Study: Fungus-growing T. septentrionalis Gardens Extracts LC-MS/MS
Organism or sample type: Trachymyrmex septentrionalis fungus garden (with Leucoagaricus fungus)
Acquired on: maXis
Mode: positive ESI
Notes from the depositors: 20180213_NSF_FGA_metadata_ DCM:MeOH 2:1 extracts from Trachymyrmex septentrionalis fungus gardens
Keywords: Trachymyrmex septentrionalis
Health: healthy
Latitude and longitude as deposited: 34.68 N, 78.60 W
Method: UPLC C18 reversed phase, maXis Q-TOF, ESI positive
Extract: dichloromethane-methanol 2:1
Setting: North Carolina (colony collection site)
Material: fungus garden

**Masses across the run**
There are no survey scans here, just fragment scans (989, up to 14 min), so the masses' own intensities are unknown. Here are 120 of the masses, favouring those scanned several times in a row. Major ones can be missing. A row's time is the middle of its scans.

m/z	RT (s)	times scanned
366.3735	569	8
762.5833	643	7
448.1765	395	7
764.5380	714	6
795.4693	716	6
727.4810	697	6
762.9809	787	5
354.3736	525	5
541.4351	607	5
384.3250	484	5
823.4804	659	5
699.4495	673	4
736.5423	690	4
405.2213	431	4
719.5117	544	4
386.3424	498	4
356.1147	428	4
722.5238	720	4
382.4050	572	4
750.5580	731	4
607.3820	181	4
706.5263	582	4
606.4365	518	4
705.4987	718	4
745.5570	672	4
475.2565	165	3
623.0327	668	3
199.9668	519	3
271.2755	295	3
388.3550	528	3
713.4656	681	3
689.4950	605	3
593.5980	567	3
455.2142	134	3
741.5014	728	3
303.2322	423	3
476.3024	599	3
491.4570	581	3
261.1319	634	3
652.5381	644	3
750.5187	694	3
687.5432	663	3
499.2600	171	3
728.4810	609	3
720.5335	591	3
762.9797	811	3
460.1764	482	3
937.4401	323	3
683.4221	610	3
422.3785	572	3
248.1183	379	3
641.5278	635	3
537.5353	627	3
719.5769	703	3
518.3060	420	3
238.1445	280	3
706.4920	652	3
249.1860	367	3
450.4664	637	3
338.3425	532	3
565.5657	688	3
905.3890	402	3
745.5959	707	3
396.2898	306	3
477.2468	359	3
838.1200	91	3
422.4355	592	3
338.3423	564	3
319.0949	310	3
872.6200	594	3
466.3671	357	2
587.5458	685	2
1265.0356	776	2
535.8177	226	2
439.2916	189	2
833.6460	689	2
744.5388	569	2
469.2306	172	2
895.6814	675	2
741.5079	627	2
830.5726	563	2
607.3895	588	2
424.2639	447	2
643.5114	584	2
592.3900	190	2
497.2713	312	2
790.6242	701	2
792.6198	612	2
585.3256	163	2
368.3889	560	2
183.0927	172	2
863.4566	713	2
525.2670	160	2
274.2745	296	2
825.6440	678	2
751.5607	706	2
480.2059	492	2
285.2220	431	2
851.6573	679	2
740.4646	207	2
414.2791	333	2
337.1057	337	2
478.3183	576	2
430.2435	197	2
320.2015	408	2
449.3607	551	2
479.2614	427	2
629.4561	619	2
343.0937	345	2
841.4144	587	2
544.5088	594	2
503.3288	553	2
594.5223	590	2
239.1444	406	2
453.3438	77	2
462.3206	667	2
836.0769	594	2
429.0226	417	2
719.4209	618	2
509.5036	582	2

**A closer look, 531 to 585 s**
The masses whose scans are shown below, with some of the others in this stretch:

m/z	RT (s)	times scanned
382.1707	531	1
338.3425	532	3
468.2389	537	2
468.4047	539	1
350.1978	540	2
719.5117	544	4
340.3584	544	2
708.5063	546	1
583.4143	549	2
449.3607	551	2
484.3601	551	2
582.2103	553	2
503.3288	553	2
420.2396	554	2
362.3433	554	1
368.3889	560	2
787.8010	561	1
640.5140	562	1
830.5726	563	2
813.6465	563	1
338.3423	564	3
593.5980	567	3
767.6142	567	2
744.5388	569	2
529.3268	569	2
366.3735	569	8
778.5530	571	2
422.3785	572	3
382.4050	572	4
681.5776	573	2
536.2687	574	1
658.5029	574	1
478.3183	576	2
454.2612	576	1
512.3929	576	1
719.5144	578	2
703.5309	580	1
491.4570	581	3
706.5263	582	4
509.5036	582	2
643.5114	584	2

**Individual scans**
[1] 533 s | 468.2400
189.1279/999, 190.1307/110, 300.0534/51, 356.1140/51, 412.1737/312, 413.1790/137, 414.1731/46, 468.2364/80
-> Tentative composition C27H34NO6+. This scan alone may not settle the call.
Peak assignments: m/z 468.2364 precursor; m/z 412.1737 C23H26NO6+; m/z 356.1140 C19H18NO6+; m/z 189.1279 C13H17O+

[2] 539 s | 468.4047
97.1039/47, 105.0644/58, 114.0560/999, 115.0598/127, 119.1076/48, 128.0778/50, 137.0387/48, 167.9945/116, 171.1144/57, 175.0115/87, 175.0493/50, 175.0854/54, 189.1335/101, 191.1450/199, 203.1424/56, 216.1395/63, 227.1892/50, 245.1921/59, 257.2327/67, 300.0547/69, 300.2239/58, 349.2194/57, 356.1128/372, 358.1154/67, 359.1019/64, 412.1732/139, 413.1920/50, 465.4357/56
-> Tentative composition C28H54NO4+. Much of the strong signal is not assigned to this ion.

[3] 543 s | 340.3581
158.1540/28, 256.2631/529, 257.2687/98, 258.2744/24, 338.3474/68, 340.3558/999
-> Ion C22H46NO+, likely [M+H]+ of C22H45NO; structure open. This scan alone may not settle the call.
Ranked candidates for C22H45NO [M+H]+: N-hexylhexadecanamide, CCCCCCCCCCCCCCCC(=O)NCCCCCC 0.37; something else 0.63
Peak assignments: m/z 340.3558 precursor; m/z 256.2631 C16H34NO+; m/z 158.1540 C9H20NO+

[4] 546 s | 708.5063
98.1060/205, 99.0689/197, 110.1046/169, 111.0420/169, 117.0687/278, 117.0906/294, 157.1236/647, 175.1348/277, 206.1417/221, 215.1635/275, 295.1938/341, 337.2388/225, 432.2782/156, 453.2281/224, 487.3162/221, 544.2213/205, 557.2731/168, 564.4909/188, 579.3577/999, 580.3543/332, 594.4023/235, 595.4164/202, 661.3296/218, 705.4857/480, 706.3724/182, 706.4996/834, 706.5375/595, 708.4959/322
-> Small ions: 157.1236 C9H17O2+.

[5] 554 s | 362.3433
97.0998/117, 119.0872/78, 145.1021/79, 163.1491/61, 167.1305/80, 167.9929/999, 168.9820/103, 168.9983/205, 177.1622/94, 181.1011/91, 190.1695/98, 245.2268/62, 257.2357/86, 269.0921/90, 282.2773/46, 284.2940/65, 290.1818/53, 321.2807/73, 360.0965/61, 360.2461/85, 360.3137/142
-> Small ions: 163.1491 C12H19+, 145.1021 C11H13+.

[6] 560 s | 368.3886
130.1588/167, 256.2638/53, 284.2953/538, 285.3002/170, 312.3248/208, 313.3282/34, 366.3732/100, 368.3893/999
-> Ion C24H50NO+, likely [M+H]+ of C24H49NO; structure open.
Peak assignments: m/z 368.3893 precursor; m/z 312.3248 C20H42NO+; m/z 284.2953 C18H38NO+; m/z 256.2638 C16H34NO+; m/z 130.1588 C8H20N+

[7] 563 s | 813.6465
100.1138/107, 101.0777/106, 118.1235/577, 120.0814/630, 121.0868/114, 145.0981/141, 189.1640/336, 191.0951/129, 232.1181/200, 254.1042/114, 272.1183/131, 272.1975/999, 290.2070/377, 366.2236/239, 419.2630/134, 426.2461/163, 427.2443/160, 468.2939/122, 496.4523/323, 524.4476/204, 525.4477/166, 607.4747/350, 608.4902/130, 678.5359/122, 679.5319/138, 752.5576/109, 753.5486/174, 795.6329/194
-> Small ions: 120.0814 C8H10N+, 118.1235 C6H16NO+. Commonly read as 120.0814 (phenylalanine immonium), though other structures fit.

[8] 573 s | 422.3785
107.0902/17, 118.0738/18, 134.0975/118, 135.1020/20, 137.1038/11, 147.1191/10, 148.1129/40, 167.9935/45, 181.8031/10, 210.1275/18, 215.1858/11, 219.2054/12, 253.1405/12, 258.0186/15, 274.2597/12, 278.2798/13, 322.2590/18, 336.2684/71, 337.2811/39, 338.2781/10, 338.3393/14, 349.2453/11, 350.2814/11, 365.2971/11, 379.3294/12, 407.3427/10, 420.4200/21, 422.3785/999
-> Tentative composition C30H48N+.

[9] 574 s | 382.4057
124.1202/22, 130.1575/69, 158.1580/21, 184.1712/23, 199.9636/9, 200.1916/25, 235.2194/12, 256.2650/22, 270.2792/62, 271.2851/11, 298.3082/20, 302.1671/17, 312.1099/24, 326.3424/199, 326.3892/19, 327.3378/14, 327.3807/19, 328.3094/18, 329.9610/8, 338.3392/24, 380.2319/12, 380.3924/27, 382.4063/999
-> Ion C25H52NO+, likely [M+H]+ of C25H51NO; structure open. This scan alone may not settle the call.
Ranked candidates for C25H51NO [M+H]+: N,N-dibutylheptadecanamide, CCCCCCCCCCCCCCCCC(=O)N(CCCC)CCCC 0.45; N,N-bis(2-methylpropyl)heptadecanamide, CCCCCCCCCCCCCCCCC(=O)N(CC(C)C)CC(C)C 0.13; something else 0.42
Peak assignments: m/z 382.4063 precursor; m/z 326.3424 C21H44NO+; m/z 270.2792 C17H36NO+; m/z 256.2650 C16H34NO+; m/z 184.1712 C11H22NO+

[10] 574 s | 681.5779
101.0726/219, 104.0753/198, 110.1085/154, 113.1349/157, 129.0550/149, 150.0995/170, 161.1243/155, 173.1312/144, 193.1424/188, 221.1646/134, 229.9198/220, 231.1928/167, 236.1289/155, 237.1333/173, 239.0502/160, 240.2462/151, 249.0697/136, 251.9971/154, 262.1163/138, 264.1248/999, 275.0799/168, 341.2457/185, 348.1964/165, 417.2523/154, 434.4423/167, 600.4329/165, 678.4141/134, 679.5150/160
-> Tentative composition C40H77N2O6+. This scan alone may not settle the call.

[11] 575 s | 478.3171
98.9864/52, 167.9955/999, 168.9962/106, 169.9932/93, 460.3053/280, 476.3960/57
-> Tentative composition C27H44NO6+. This scan alone may not settle the call. Much of the strong signal is not assigned to this ion.

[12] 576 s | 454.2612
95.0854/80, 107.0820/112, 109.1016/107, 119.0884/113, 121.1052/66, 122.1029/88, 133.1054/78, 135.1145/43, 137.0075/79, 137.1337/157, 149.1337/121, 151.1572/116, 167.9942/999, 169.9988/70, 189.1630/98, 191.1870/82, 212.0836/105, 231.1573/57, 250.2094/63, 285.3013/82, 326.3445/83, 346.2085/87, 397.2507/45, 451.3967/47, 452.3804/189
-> Small ions: 149.1337 C11H17+, 137.1337 C10H17+, 109.1016 C8H13+, 95.0854 C7H11+.

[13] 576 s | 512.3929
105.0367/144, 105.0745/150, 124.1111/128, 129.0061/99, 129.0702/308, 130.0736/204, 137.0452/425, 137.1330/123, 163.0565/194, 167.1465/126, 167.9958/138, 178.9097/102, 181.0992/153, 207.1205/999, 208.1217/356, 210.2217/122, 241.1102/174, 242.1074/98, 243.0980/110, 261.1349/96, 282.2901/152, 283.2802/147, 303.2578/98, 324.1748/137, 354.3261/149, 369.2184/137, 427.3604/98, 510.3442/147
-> Small ions: 137.1330 C10H17+, 129.0702 C10H9+.

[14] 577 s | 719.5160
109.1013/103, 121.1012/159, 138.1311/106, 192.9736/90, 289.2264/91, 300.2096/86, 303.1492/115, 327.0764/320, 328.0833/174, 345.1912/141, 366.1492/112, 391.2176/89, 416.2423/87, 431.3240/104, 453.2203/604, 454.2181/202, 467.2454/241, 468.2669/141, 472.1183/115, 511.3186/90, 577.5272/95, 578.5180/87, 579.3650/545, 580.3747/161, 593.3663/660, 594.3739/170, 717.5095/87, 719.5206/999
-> Small ions: 121.1012 C9H13+, 109.1013 C8H13+.

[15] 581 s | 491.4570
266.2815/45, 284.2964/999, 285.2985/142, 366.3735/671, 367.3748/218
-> Tentative formulas, best first: C31H59N2O2+, score 0.38.

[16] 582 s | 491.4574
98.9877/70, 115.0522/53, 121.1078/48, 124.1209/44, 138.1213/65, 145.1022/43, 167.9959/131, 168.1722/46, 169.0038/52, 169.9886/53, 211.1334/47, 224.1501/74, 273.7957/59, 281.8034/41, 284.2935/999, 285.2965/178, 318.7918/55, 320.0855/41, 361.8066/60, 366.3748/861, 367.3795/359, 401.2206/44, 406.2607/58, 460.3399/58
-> Tentative formulas, best first: C31H59N2O2+, score 0.18.

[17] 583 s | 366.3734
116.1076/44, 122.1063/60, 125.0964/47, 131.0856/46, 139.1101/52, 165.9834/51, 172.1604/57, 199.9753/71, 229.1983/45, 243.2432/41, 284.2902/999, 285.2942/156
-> The ion is C24H48NO+. This scan alone may not settle the call. Much of the strong signal is not assigned to this ion.

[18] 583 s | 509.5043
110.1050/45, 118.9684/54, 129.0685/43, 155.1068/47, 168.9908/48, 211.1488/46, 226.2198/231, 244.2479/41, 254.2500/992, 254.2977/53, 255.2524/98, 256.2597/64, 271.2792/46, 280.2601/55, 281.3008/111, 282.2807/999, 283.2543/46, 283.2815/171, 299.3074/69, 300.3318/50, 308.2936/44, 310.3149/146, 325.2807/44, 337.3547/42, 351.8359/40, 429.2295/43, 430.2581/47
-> [M+H]+ of C32H64N2O2; probably N-[2-(tetradecanoylamino)ethyl]hexadecanamide, CCCCCCCCCCCCCCCC(=O)NCCNC(=O)CCCCCCCCCCCCC or a near isomer. Class: Fatty Acyls. This scan alone may not settle the call.
Peak assignments: m/z 308.2936 C20H38NO+; m/z 299.3074 C18H39N2O+; m/z 282.2807 C18H36NO+; m/z 254.2500 C16H32NO+; m/z 155.1068 C9H15O2+

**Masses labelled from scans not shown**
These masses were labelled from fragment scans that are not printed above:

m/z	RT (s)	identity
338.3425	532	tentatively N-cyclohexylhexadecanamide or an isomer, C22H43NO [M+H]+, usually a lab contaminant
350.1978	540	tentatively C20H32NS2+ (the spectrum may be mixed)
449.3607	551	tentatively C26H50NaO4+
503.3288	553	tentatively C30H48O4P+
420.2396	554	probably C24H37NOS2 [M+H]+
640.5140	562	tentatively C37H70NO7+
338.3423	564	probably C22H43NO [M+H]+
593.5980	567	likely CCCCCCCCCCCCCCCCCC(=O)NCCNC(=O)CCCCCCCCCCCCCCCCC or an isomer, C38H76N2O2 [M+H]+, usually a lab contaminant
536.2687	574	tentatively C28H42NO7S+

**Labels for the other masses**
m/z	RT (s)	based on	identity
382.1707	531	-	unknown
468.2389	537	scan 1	tentatively C27H34NO6+
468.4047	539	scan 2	tentatively C28H54NO4+ (the spectrum may be mixed)
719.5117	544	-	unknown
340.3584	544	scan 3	probably C22H45NO [M+H]+
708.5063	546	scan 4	unknown
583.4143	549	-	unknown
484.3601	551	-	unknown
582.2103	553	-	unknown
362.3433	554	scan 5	unknown
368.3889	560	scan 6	probably C24H49NO [M+H]+
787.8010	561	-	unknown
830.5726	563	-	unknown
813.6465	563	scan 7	unknown
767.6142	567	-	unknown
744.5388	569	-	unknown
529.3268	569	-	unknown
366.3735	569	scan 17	probably C24H48NO+ (the spectrum may be mixed)
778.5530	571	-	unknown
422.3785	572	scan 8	tentatively C30H48N+
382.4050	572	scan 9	probably C25H51NO [M+H]+
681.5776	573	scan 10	tentatively C40H77N2O6+
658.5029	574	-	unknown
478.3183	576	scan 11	tentatively C27H44NO6+ (the spectrum may be mixed)
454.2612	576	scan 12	unknown
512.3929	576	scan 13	unknown
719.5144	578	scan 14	unknown
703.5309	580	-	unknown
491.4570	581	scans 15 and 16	unknown
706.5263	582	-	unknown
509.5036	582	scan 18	likely N-[2-(tetradecanoylamino)ethyl]hexadecanamide or an isomer, C32H64N2O2 [M+H]+, usually a lab contaminant
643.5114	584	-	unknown